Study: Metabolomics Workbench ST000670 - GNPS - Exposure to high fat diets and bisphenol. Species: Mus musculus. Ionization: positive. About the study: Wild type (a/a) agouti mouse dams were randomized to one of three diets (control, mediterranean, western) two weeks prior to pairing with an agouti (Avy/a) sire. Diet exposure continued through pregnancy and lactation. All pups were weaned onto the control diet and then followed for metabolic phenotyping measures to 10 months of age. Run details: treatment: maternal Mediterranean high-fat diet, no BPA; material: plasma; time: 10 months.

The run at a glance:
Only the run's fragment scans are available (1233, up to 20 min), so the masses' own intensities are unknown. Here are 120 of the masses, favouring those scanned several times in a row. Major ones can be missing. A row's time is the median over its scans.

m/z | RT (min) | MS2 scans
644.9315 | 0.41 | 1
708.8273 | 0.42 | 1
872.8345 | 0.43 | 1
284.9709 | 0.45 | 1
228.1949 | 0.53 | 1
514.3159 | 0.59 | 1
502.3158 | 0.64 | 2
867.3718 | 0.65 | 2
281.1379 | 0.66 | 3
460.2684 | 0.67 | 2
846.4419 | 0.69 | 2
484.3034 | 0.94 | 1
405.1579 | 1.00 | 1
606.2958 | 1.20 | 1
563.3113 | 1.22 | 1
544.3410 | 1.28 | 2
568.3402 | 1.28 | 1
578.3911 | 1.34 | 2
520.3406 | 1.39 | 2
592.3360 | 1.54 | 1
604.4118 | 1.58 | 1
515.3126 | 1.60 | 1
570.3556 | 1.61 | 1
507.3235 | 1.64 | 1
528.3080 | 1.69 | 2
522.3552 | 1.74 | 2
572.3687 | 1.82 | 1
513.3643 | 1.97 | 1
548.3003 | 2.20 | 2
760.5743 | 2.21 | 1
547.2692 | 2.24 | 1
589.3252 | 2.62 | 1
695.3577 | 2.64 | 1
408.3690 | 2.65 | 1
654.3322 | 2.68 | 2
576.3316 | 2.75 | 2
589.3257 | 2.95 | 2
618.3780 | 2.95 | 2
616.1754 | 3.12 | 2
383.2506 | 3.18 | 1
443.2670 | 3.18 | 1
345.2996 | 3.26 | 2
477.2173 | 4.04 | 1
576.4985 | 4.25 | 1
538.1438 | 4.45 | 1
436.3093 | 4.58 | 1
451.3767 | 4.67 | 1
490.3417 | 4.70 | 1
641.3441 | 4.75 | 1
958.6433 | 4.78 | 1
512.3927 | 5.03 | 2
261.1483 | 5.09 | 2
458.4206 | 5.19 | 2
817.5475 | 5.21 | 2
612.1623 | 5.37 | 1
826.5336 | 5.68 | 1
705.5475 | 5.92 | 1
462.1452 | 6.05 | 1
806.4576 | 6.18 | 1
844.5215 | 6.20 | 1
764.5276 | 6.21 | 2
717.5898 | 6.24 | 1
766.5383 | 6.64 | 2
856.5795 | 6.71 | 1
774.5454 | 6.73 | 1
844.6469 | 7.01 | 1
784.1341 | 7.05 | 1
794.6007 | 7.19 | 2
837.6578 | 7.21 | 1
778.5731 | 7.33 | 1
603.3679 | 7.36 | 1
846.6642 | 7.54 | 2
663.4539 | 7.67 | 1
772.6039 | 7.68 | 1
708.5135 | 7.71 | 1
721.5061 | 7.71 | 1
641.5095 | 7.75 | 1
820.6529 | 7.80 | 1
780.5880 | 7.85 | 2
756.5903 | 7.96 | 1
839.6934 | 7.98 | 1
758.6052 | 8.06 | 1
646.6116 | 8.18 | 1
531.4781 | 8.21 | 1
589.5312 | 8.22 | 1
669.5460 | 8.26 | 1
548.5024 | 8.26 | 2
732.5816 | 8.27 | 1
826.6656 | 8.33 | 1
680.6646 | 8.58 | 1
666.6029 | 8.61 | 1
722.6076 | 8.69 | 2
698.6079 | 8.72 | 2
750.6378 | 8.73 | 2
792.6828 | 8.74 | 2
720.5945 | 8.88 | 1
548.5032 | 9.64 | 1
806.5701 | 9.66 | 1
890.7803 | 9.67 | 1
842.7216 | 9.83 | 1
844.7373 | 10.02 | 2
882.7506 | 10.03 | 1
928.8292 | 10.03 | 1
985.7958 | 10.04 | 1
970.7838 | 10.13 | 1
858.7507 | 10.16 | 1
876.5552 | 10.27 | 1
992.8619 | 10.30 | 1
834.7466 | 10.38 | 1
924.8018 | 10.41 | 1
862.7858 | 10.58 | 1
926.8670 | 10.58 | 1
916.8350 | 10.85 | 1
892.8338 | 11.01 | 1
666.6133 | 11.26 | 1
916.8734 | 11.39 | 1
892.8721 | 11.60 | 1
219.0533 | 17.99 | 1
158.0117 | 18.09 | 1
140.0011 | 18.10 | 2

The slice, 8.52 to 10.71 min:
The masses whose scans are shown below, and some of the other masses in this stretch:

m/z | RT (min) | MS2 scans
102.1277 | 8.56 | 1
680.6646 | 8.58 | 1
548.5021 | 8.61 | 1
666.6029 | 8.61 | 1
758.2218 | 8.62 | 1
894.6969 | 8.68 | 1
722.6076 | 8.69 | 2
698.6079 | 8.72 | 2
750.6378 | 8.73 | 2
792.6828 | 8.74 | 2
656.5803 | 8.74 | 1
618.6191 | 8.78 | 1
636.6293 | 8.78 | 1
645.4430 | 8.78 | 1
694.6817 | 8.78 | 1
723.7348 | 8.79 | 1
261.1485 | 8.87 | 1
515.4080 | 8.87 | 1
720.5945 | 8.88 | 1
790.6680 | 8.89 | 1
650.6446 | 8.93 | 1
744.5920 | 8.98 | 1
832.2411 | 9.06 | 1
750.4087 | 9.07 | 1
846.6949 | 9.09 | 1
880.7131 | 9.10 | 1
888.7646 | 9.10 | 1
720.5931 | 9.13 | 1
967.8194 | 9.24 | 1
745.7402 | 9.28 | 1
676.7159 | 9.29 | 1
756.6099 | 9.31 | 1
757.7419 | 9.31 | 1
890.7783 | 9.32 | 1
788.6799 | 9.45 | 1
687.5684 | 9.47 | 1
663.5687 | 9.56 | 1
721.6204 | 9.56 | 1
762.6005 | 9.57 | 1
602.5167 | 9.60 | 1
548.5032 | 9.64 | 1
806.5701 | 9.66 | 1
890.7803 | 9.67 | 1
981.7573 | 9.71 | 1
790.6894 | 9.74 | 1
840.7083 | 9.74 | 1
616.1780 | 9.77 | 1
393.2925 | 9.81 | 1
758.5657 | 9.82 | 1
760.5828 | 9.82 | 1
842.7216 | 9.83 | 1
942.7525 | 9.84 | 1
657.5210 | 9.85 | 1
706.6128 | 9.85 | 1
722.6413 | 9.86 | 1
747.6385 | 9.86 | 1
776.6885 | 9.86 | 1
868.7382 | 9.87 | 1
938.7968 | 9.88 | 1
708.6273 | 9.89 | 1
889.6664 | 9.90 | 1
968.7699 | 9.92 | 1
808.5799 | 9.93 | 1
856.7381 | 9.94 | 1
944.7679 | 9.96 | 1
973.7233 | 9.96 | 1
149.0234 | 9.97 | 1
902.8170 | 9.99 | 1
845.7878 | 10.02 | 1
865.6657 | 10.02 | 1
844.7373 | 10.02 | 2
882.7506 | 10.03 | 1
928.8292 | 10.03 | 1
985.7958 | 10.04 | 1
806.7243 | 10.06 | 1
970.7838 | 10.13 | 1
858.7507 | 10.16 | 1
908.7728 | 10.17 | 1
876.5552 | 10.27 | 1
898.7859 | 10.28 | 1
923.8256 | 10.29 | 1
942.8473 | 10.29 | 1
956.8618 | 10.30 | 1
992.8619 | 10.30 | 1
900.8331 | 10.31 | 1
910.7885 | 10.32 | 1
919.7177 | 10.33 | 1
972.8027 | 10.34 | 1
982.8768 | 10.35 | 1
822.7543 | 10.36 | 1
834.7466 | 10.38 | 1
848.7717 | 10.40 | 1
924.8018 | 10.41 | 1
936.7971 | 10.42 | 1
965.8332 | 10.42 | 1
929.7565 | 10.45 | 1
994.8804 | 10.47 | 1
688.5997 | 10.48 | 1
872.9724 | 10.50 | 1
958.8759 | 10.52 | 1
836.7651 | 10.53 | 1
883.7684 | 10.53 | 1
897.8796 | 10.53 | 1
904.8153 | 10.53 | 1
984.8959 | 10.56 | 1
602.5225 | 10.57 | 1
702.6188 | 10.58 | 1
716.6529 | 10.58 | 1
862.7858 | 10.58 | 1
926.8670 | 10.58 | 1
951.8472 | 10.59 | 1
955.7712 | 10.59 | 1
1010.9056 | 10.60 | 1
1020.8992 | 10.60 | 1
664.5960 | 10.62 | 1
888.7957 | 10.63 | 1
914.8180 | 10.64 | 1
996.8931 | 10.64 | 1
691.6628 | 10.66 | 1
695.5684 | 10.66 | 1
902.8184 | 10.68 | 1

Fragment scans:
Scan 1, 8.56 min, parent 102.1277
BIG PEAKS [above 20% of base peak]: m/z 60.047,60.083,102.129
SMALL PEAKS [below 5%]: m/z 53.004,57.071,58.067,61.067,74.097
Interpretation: Best ion formula, uncertain: C6H16N+.

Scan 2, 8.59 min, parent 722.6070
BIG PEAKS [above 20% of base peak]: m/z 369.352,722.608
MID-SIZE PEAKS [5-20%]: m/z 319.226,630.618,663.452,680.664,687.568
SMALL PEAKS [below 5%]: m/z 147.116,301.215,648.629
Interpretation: [M+NH4]+ of CE 20:4;O2, C47H76O4. Estimated probability 0.91.
Fragment ions: 319.226 = C20H31O3+ | 369.352 = C27H45+ | 687.568 = C47H75O3+ (loss of H2O + NH3) | 722.608 = C47H80NO4+ (precursor)

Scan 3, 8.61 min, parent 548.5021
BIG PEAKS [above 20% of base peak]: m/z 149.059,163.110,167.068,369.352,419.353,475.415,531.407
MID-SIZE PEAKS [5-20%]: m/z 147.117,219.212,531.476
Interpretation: Losses from the precursor: NH3 to 531.476. By mass alone: 147.117 C11H15+. Formula: undetermined. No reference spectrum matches.

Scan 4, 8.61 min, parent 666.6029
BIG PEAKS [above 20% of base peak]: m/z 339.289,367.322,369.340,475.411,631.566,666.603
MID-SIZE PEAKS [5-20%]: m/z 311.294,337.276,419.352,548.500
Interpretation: Fragments are those of a diacylglycerol. Mass fits DG 38:2, C41H76O5, as [M+NH4]+. Only the total of carbons and double bonds is known.
Fragment ions: 311.294 = C20H39O2+ | 339.289 = C21H39O3+ | 367.322 = C23H43O3+ | 548.500 = C35H66NO3+ | 631.566 = C41H75O4+ (loss of H2O + NH3) | 666.603 = C41H80NO5+ (precursor)

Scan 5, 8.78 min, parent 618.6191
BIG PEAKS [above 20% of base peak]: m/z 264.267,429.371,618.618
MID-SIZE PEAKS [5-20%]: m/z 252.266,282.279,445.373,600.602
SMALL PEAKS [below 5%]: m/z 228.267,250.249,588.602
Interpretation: The ion is C41H80NO2+. This scan alone may not settle the call.

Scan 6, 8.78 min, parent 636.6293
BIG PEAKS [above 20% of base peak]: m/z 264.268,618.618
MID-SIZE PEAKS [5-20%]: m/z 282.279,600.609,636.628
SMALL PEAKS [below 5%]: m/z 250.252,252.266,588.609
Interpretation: Level 3: Cer 18:1;O2/23:0 | C41H81NO3 | [M+H]+.
Fragment ions: 264.268 = C18H34N+ | 282.279 = C18H36NO+ | 600.609 = C41H78NO+ (loss of 2 H2O) | 618.618 = C41H80NO2+ (loss of H2O) | 636.628 = C41H82NO3+ (precursor)

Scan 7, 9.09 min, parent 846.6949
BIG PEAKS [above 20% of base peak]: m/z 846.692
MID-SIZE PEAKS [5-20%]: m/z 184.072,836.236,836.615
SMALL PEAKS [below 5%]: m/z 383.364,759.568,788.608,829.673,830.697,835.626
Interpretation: Level 3: PC 40:0 | C48H96NO8P | [M+H]+.
Fragment ions: 846.692 = C48H97NO8P+ (precursor)

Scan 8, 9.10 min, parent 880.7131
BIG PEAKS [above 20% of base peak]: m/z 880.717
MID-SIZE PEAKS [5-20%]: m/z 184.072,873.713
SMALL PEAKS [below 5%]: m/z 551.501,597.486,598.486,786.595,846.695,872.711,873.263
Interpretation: Level 3: PC O-44:4 | C52H98NO7P | [M+H]+.
Fragment ions: 184.072 = C5H15NO4P+ | 551.501 = C35H67O4+ | 597.486 = C32H70O7P+ | 880.717 = C52H99NO7P+ (precursor)

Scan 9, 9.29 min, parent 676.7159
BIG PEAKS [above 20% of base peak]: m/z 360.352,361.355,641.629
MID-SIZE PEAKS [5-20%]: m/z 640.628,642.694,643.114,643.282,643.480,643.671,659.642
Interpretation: Likely inorganic or metal-containing ion. Estimated probability 0.80.

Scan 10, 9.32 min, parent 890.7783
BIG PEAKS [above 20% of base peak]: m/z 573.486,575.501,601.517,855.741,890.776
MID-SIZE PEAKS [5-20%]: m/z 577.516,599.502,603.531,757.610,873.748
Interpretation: C55H104NO7+; most likely C55H100O7 as [M+NH4]+. No structure assigned. Estimated probability 0.97.
Fragment ions: 573.486 = C37H65O4+ | 575.501 = C37H67O4+ | 577.516 = C37H69O4+ | 601.517 = C39H69O4+ | 603.531 = C39H71O4+ | 855.741 = C55H99O6+ (loss of H2O + NH3) | 873.748 = C55H101O7+ (loss of NH3) | 890.776 = C55H104NO7+ (precursor)

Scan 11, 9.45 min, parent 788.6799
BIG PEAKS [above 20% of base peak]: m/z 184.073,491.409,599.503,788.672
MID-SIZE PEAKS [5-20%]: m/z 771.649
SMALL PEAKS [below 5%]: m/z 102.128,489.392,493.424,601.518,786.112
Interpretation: triacylglycerol; TG 46:4; C49H86O6; [M+NH4]+.
Fragment ions: 102.128 = C6H16N+ | 489.392 = C31H53O4+ | 491.409 = C31H55O4+ | 493.424 = C31H57O4+ | 599.503 = C39H67O4+ | 601.518 = C39H69O4+ | 771.649 = C49H87O6+ (loss of NH3) | 788.672 = C49H90NO6+ (precursor)

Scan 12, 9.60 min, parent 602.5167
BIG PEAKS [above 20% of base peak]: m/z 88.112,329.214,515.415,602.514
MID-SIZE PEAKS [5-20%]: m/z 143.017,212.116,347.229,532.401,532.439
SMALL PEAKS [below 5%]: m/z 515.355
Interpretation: By mass alone: 88.112 C5H14N+. Ranked ion formulas (unconfirmed): C35H72NO4S+ 0.12. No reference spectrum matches.

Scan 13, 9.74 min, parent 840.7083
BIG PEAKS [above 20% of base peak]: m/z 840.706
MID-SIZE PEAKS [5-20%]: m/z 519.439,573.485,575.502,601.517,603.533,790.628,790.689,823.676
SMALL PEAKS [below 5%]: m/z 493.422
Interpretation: The ion is C53H94NO6+. Estimated probability 0.98.
Fragment ions: 493.422 = C31H57O4+ | 519.439 = C33H59O4+ | 573.485 = C37H65O4+ | 575.502 = C37H67O4+ | 601.517 = C39H69O4+ | 603.533 = C39H71O4+ | 790.689 = C49H92NO6+ (loss of C4H2) | 823.676 = C53H91O6+ (loss of NH3) | 840.706 = C53H94NO6+ (precursor)

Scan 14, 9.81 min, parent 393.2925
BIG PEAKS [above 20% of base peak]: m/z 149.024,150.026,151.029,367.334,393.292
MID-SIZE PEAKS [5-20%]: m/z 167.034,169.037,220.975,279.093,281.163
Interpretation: Formula: undetermined. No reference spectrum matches.

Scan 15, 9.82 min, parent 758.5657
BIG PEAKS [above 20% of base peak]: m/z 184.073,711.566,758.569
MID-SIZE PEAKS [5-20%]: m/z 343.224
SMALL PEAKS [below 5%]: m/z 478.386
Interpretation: Best ion formula, uncertain: C42H81NO8P+.

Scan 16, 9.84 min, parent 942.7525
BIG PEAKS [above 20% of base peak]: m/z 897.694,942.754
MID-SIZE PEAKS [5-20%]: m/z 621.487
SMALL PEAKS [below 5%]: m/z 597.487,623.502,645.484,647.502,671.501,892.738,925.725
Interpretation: [M+NH4]+ of TG 58:11, C61H96O6 (rule-based lipid annotation). Only the total of carbons and double bonds is known.
Fragment ions: 597.487 = C39H65O4+ | 621.487 = C41H65O4+ | 623.502 = C41H67O4+ | 647.502 = C43H67O4+ | 892.738 = C57H98NO6+ (loss of C4H2) | 897.694 = C59H93O6+ (loss of C2H7N) | 925.725 = C61H97O6+ (loss of NH3) | 942.754 = C61H100NO6+ (precursor)

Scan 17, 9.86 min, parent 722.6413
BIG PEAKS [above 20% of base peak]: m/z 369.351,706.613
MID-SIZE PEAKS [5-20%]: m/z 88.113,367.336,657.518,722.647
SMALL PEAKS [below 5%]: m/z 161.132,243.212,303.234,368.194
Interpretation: Best ion formula, uncertain: C48H84NO3+. Estimated probability 0.83. Class: Steroids and steroid derivatives.
Fragment ions: 161.132 = C12H17+ | 367.336 = C27H43+ | 369.351 = C27H45+ | 706.613 = C47H80NO3+ (loss of CH4) | 722.647 = C48H84NO3+ (precursor)

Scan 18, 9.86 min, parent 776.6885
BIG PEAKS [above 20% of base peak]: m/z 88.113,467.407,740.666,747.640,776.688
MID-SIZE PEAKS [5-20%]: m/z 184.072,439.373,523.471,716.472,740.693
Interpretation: Losses from the precursor: 2 H2O to 740.666. By mass alone: 88.113 C5H14N+. Formula: undetermined. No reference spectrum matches.

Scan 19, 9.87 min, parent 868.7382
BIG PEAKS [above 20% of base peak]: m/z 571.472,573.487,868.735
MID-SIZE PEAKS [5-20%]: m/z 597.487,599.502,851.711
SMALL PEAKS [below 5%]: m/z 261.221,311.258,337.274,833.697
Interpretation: [M+NH4]+ of TG 52:6, C55H94O6 (rule-based lipid annotation). Sum composition; the individual chains are not resolved.
Fragment ions: 261.221 = C18H29O+ | 311.258 = C19H35O3+ | 337.274 = C21H37O3+ | 571.472 = C37H63O4+ | 573.487 = C37H65O4+ | 597.487 = C39H65O4+ | 599.502 = C39H67O4+ | 833.697 = C55H93O5+ (loss of H2O + NH3) | 851.711 = C55H95O6+ (loss of NH3) | 868.735 = C55H98NO6+ (precursor)

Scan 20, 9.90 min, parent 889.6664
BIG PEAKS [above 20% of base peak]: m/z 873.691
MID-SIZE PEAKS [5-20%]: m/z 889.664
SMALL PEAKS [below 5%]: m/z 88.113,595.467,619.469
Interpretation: Comes out with scan 19, and together they fit one molecule, C55H94O6, as [M+NH4]+ there and [M+K]+ here. So this ion is probably C55H94KO6+.

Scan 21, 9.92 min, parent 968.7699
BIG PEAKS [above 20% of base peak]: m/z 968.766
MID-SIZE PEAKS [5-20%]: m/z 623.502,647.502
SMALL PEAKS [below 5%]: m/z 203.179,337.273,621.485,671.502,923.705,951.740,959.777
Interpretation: The ion is C63H102NO6+. Estimated probability 1.00.
Fragment ions: 203.179 = C15H23+ | 337.273 = C21H37O3+ | 621.485 = C41H65O4+ | 623.502 = C41H67O4+ | 647.502 = C43H67O4+ | 671.502 = C45H67O4+ | 951.740 = C63H99O6+ (loss of NH3) | 968.766 = C63H102NO6+ (precursor)

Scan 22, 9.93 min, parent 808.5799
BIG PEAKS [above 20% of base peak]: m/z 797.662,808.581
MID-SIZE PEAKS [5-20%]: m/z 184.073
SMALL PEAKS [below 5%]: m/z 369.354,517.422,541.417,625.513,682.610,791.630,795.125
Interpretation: Best ion formula, uncertain: C44H84NNaO8P+. This ion alone may not settle the call. Much of the strong signal is not assigned to this ion.

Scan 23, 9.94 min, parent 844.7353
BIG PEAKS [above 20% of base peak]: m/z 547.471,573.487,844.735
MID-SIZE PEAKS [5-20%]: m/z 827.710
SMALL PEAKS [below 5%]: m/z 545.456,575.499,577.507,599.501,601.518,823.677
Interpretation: [M+NH4]+ of TG 50:4, C53H94O6 (rule-based lipid annotation).
Fragment ions: 545.456 = C35H61O4+ | 547.471 = C35H63O4+ | 573.487 = C37H65O4+ | 599.501 = C39H67O4+ | 601.518 = C39H69O4+ | 827.710 = C53H95O6+ (loss of NH3) | 844.735 = C53H98NO6+ (precursor)

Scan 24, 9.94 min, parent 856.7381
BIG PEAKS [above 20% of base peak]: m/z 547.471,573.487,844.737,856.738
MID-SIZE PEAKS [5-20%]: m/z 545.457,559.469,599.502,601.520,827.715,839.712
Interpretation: The ion is C54H98NO6+. Estimated probability 0.99. Class: Glycerolipids.
Fragment ions: 545.457 = C35H61O4+ | 547.471 = C35H63O4+ | 559.469 = C36H63O4+ | 573.487 = C37H65O4+ | 599.502 = C39H67O4+ | 601.520 = C39H69O4+ | 827.715 = C53H95O6+ (loss of CH3N) | 839.712 = C54H95O6+ (loss of NH3) | 856.738 = C54H98NO6+ (precursor)

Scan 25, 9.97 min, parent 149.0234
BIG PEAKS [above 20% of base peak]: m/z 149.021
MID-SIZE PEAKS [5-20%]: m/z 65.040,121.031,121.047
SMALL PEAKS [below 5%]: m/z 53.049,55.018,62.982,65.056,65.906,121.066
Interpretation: By mass alone: 55.018 C3H3O+. Formula: undetermined. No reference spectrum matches.

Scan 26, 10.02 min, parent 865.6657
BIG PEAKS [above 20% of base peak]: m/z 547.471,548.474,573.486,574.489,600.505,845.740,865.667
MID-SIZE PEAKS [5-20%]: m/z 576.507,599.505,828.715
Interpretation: Appears at about the same time as scan 23, and together they fit one molecule, C53H94O6, as [M+NH4]+ there and [M+K]+ here. So this ion is probably C53H94KO6+.
Fragment ions: 547.471 = C35H63O4+ | 548.474 = C37H65K+• | 573.486 = C37H65O4+ | 574.489 = C39H67K+• | 576.507 = C37H68O4+• | 599.505 = C39H67O4+ | 600.505 = C41H69K+• | 865.667 = C53H94KO6+ (precursor)

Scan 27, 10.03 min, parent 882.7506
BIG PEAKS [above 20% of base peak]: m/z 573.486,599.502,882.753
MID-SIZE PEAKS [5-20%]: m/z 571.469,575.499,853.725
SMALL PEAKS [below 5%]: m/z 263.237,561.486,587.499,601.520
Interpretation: [M+NH4]+ of TG 53:6, C56H96O6 (rule-based lipid annotation).
Fragment ions: 561.486 = C36H65O4+ | 571.469 = C37H63O4+ | 573.486 = C37H65O4+ | 575.499 = C37H67O4+ | 599.502 = C39H67O4+ | 601.520 = C39H69O4+ | 853.725 = C55H97O6+ (loss of CH3N) | 882.753 = C56H100NO6+ (precursor)

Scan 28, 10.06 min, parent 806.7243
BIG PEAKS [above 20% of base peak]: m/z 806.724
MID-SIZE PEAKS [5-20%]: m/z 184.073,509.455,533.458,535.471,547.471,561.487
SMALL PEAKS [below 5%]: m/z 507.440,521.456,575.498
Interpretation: triacylglycerol; TG 47:2; C50H92O6; [M+NH4]+.
Fragment ions: 507.440 = C32H59O4+ | 509.455 = C32H61O4+ | 521.456 = C33H61O4+ | 533.458 = C34H61O4+ | 535.471 = C34H63O4+ | 547.471 = C35H63O4+ | 561.487 = C36H65O4+ | 806.724 = C50H96NO6+ (precursor)

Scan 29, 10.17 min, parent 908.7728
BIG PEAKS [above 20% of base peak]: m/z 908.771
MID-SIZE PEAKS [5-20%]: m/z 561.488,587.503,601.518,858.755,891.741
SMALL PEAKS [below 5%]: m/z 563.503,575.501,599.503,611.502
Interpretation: The ion is C58H102NO6+. Estimated probability 0.95.
Fragment ions: 561.488 = C36H65O4+ | 563.503 = C36H67O4+ | 575.501 = C37H67O4+ | 587.503 = C38H67O4+ | 599.503 = C39H67O4+ | 601.518 = C39H69O4+ | 611.502 = C40H67O4+ | 858.755 = C54H100NO6+ (loss of C4H2) | 891.741 = C58H99O6+ (loss of NH3) | 908.771 = C58H102NO6+ (precursor)

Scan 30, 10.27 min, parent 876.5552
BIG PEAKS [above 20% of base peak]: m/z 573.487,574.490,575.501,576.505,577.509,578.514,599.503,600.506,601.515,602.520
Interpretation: Level 4: C45H83NO13P+.
Fragment ions: 573.487 = C37H65O4+ | 575.501 = C37H67O4+ | 578.514 = C36H68NO4+ | 599.503 = C39H67O4+ | 601.515 = C39H69O4+

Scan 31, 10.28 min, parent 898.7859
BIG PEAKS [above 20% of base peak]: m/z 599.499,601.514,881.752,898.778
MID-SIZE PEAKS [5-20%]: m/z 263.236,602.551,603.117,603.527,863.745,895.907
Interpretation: Level 3: TG 54:5 | C57H100O6 | [M+NH4]+.
Fragment ions: 263.236 = C18H31O+ | 599.499 = C39H67O4+ | 602.551 = C39H72NO3+ | 863.745 = C57H99O5+ (loss of H2O + NH3) | 881.752 = C57H101O6+ (loss of NH3) | 898.778 = C57H104NO6+ (precursor)

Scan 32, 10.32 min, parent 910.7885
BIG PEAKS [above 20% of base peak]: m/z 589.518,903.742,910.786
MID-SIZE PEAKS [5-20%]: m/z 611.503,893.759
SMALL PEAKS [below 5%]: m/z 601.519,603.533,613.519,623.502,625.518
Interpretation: triacylglycerol; TG 55:6; C58H100O6; [M+NH4]+.
Fragment ions: 589.518 = C38H69O4+ | 601.519 = C39H69O4+ | 603.533 = C39H71O4+ | 611.503 = C40H67O4+ | 613.519 = C40H69O4+ | 623.502 = C41H67O4+ | 625.518 = C41H69O4+ | 893.759 = C58H101O6+ (loss of NH3) | 910.786 = C58H104NO6+ (precursor)

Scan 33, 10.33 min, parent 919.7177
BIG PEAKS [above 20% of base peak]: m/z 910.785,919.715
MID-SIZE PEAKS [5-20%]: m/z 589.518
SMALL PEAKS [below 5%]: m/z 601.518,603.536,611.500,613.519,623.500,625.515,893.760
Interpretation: Appears at about the same time as scan 31, and the two masses fit one molecule, C57H100O6, as [M+NH4]+ there and [M+K]+ here. That would make the ion C57H100KO6+.

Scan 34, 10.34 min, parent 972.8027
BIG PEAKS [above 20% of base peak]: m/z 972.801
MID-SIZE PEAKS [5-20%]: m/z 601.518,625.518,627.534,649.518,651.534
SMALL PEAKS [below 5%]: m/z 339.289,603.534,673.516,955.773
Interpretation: Level 3: TG 60:10 | C63H102O6 | [M+NH4]+.
Fragment ions: 339.289 = C21H39O3+ | 601.518 = C39H69O4+ | 603.534 = C39H71O4+ | 625.518 = C41H69O4+ | 627.534 = C41H71O4+ | 649.518 = C43H69O4+ | 651.534 = C43H71O4+ | 673.516 = C45H69O4+ | 955.773 = C63H103O6+ (loss of NH3) | 972.801 = C63H106NO6+ (precursor)

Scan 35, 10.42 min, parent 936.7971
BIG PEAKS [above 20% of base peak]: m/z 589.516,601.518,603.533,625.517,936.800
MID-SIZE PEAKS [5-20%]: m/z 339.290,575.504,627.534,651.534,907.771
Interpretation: [M+NH4]+ of TG 57:7, C60H102O6 (rule-based lipid annotation).
Fragment ions: 339.290 = C21H39O3+ | 575.504 = C37H67O4+ | 589.516 = C38H69O4+ | 601.518 = C39H69O4+ | 603.533 = C39H71O4+ | 625.517 = C41H69O4+ | 627.534 = C41H71O4+ | 651.534 = C43H71O4+ | 907.771 = C59H103O6+ (loss of CH3N) | 936.800 = C60H106NO6+ (precursor)

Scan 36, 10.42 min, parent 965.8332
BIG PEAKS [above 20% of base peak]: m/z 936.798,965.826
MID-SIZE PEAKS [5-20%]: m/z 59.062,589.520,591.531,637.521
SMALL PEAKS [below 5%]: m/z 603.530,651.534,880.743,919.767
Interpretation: Best ion formula, uncertain: C61H109N2O6+. This ion alone may not settle the call. Estimated probability 0.77.
Fragment ions: 589.520 = C38H69O4+ | 637.521 = C42H69O4+ | 880.743 = C56H98NO6+ (loss of C5H11N) | 936.798 = C60H106NO6+ (loss of CH3N) | 965.826 = C61H109N2O6+ (precursor)

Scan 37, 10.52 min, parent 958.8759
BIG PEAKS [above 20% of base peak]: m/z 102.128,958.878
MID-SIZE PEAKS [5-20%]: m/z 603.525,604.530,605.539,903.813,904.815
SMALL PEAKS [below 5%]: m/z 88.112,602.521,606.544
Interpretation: The ion is C61H116NO6+. Estimated probability 0.98. Class: Glycerolipids.
Fragment ions: 603.525 = C38H69NO4+• | 604.530 = C38H70NO4+ | 605.539 = C38H71NO4+• | 606.544 = C38H72NO4+ | 958.878 = C61H116NO6+ (precursor)

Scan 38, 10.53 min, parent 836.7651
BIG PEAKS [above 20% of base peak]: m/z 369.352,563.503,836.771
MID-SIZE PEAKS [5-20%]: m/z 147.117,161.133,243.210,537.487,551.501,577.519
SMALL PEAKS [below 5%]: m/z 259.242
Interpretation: Lipid: TG 49:1 (C52H98O6, [M+NH4]+).
Fragment ions: 147.117 = C11H15+ | 161.133 = C12H17+ | 243.210 = C18H27+ | 259.242 = C19H31+ | 369.352 = C27H45+ | 537.487 = C34H65O4+ | 551.501 = C35H67O4+ | 563.503 = C36H67O4+ | 577.519 = C37H69O4+ | 836.771 = C52H102NO6+ (precursor)

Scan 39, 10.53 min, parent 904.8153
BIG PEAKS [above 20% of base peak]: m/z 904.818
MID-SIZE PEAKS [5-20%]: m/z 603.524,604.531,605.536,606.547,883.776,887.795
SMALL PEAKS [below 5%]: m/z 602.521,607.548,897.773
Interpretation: Formula: undetermined. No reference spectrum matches. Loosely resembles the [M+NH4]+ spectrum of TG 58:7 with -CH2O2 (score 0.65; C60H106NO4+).

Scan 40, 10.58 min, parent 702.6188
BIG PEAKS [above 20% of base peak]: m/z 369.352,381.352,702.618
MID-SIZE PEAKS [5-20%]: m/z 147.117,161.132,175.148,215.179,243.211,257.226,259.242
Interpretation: Lipid: CE 21:5 (C48H76O2, [M+NH4]+).
Fragment ions: 147.117 = C11H15+ | 161.132 = C12H17+ | 175.148 = C13H19+ | 215.179 = C16H23+ | 243.211 = C18H27+ | 257.226 = C19H29+ | 259.242 = C19H31+ | 369.352 = C27H45+ | 381.352 = C28H45+ | 702.618 = C48H80NO2+ (precursor)

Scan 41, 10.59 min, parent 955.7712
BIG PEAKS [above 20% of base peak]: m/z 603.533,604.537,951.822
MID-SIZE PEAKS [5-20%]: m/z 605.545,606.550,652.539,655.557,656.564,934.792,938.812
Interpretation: Best ion formula, uncertain: C61H104NaO6+.

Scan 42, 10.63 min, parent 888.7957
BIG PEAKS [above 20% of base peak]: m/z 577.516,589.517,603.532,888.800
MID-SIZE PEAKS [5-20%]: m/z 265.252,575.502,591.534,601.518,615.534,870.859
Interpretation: The ion is C56H106NO6+. Estimated probability 0.99.
Fragment ions: 265.252 = C18H33O+ | 575.502 = C37H67O4+ | 577.516 = C37H69O4+ | 589.517 = C38H69O4+ | 591.534 = C38H71O4+ | 601.518 = C39H69O4+ | 603.532 = C39H71O4+ | 615.534 = C40H71O4+ | 888.800 = C56H106NO6+ (precursor)

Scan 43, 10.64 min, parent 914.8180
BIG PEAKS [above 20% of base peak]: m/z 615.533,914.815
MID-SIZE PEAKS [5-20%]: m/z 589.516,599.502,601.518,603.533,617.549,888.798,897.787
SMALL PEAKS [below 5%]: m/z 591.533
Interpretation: The ion is C58H108NO6+. Estimated probability 1.00.
Fragment ions: 589.516 = C38H69O4+ | 591.533 = C38H71O4+ | 599.502 = C39H67O4+ | 601.518 = C39H69O4+ | 603.533 = C39H71O4+ | 615.533 = C40H71O4+ | 617.549 = C40H73O4+ | 888.798 = C56H106NO6+ (loss of C2H2) | 897.787 = C58H105O6+ (loss of NH3) | 914.815 = C58H108NO6+ (precursor)

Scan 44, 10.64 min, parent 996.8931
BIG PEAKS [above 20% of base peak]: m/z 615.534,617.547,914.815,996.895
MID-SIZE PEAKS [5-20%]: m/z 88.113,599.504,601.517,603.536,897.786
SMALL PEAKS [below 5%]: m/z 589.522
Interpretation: The ion is C64H118NO6+. Estimated probability 0.90.
Fragment ions: 589.522 = C38H69O4+ | 599.504 = C39H67O4+ | 601.517 = C39H69O4+ | 603.536 = C39H71O4+ | 615.534 = C40H71O4+ | 617.547 = C40H73O4+ | 897.786 = C58H105O6+ (loss of C6H13N) | 914.815 = C58H108NO6+ (loss of C6H10) | 996.895 = C64H118NO6+ (precursor)

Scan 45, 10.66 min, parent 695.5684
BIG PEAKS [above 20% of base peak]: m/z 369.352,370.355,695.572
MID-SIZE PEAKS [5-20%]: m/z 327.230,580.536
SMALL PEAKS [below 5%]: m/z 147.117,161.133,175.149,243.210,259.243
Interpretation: Tentatively the lipid CE 20:4 (C47H76O2, [M+Na]+). Estimated probability 0.66.
Fragment ions: 147.117 = C11H15+ | 161.133 = C12H17+ | 175.149 = C13H19+ | 243.210 = C18H27+ | 259.243 = C19H31+ | 369.352 = C27H45+ | 695.572 = C47H76NaO2+ (precursor)

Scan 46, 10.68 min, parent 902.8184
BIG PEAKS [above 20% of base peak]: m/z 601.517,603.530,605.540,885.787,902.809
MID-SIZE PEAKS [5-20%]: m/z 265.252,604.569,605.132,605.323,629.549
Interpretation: The ion is C57H108NO6+.

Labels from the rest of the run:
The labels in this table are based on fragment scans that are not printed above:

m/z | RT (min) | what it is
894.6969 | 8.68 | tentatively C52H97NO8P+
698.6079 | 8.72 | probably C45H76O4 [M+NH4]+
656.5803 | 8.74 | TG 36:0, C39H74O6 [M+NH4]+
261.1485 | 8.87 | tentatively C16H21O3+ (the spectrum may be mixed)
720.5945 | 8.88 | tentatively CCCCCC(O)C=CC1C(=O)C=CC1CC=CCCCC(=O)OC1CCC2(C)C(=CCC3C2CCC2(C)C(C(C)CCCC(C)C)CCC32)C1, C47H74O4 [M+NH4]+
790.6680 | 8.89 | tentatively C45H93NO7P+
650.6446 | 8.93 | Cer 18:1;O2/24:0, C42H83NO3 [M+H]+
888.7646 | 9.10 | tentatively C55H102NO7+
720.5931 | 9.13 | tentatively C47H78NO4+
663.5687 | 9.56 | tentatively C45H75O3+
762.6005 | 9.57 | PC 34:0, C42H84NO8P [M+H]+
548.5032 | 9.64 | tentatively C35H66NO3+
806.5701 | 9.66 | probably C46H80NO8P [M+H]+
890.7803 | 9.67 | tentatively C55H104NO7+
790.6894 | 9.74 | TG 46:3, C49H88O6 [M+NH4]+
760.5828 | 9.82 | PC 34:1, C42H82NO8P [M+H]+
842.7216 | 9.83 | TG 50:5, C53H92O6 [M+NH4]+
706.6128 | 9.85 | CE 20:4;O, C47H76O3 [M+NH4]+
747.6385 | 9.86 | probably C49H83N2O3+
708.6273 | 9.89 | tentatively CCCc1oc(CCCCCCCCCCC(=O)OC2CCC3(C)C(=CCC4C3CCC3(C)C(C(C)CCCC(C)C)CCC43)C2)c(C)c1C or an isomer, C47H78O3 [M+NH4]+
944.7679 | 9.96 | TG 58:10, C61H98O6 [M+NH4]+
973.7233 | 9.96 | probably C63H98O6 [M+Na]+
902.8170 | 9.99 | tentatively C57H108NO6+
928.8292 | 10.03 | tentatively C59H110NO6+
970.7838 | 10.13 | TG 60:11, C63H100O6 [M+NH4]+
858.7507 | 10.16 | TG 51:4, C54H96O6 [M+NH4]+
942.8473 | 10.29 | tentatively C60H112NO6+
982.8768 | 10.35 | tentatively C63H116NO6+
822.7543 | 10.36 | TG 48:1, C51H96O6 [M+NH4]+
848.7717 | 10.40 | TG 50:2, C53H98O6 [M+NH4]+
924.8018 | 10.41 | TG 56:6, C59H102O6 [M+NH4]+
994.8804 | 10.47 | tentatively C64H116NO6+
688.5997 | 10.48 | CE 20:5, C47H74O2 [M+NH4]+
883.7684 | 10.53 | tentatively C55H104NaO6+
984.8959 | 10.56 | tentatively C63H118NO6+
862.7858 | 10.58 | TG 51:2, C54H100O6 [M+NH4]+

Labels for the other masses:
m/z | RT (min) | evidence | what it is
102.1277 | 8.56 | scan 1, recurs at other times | tentatively C6H16N+ (perhaps background, or a peak's tail)
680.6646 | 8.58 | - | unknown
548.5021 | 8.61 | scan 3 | unknown
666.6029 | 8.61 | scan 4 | DG 38:2, C41H76O5 [M+NH4]+
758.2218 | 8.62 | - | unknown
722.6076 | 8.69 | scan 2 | CE 20:4;O2, C47H76O4 [M+NH4]+
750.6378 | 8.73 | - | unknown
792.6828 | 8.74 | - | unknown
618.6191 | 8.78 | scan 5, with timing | probably [M+H-H2O]+ of the molecule that gives 636.6293 (Cer 18:1;O2/23:0)
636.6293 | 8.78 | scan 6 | Cer 18:1;O2/23:0, C41H81NO3 [M+H]+
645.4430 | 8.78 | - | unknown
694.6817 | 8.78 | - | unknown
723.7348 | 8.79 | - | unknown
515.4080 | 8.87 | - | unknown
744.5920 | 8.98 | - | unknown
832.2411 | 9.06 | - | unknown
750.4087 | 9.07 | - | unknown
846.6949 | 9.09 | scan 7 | PC 40:0, C48H96NO8P [M+H]+
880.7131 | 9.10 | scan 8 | PC O-44:4, C52H98NO7P [M+H]+
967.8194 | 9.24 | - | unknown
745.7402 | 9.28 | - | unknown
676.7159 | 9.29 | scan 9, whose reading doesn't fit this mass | unknown
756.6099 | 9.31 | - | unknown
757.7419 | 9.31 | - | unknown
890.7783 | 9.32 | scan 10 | probably C55H100O7 [M+NH4]+
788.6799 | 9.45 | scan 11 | TG 46:4, C49H86O6 [M+NH4]+
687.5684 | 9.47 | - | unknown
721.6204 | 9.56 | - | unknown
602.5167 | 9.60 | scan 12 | unknown
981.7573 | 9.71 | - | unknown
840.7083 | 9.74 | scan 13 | C53H94NO6+
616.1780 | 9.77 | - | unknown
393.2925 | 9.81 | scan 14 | unknown
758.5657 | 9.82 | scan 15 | tentatively C42H81NO8P+
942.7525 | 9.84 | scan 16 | TG 58:11, C61H96O6 [M+NH4]+
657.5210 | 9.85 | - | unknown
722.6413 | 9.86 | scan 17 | tentatively C48H84NO3+
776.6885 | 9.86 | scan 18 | unknown
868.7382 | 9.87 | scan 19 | TG 52:6, C55H94O6 [M+NH4]+
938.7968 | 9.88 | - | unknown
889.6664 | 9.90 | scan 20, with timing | probably [M+K]+ of the molecule that gives 868.7382 (TG 52:6)
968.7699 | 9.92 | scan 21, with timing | probably [M+NH4]+ of the molecule that gives 973.7233 (C63H98O6)
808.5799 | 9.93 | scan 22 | tentatively C44H84NNaO8P+ (the spectrum may be mixed)
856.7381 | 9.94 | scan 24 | C54H98NO6+
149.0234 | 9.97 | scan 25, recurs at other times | unknown (perhaps background, or a peak's tail)
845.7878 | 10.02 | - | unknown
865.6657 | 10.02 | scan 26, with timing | probably [M+K]+ of the molecule that gives 844.7373 (TG 50:4)
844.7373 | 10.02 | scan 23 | TG 50:4, C53H94O6 [M+NH4]+
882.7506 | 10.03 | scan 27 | TG 53:6, C56H96O6 [M+NH4]+
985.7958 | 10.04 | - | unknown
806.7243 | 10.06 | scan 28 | TG 47:2, C50H92O6 [M+NH4]+
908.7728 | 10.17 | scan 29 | C58H102NO6+
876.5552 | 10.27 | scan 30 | C45H83NO13P+
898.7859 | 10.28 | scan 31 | TG 54:5, C57H100O6 [M+NH4]+
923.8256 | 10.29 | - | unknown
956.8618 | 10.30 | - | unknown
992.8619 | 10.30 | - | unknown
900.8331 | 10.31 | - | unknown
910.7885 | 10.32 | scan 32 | TG 55:6, C58H100O6 [M+NH4]+
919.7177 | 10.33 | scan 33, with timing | probably [M+K]+ of the molecule that gives 898.7859 (TG 54:5)
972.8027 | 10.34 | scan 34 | TG 60:10, C63H102O6 [M+NH4]+
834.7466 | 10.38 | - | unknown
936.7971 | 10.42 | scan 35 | TG 57:7, C60H102O6 [M+NH4]+
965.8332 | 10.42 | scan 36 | tentatively C61H109N2O6+
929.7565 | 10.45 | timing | probably [M+Na]+ of the molecule that gives 924.8018 (TG 56:6)
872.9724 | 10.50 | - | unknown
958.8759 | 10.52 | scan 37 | C61H116NO6+
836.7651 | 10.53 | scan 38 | TG 49:1, C52H98O6 [M+NH4]+
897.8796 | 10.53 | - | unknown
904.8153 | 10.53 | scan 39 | unknown
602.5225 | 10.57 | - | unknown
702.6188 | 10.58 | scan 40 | CE 21:5, C48H76O2 [M+NH4]+
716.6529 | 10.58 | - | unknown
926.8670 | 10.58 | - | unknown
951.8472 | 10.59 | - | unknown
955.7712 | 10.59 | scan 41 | tentatively C61H104NaO6+
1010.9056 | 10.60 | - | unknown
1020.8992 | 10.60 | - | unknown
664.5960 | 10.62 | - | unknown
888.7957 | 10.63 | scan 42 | C56H106NO6+
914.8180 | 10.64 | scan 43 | C58H108NO6+
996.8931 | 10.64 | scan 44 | C64H118NO6+
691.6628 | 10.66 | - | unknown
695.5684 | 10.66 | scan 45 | tentatively CE 20:4, C47H76O2 [M+Na]+
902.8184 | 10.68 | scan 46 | probably C57H108NO6+

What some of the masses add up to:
- At 8.78 min, 2 masses probably come from one molecule, Cer 18:1;O2/23:0 (C41H81NO3): 636.6293 [M+H]+ and 618.6191 [M+H-H2O]+.
- At 9.87 min, 2 masses probably come from one molecule, TG 52:6 (C55H94O6): 868.7382 [M+NH4]+ and 889.6664 [M+K]+.
- At 9.96 min, 2 masses probably come from one molecule, C63H98O6: 973.7233 [M+Na]+ and 968.7699 [M+NH4]+.
- At 10.02 min, 2 masses probably come from one molecule, TG 50:4 (C53H94O6): 844.7373 [M+NH4]+ and 865.6657 [M+K]+.
- At 10.28 min, 2 masses probably come from one molecule, TG 54:5 (C57H100O6): 898.7859 [M+NH4]+ and 919.7177 [M+K]+.
- At 10.41 min, 2 masses probably come from one molecule, TG 56:6 (C59H102O6): 924.8018 [M+NH4]+ and 929.7565 [M+Na]+.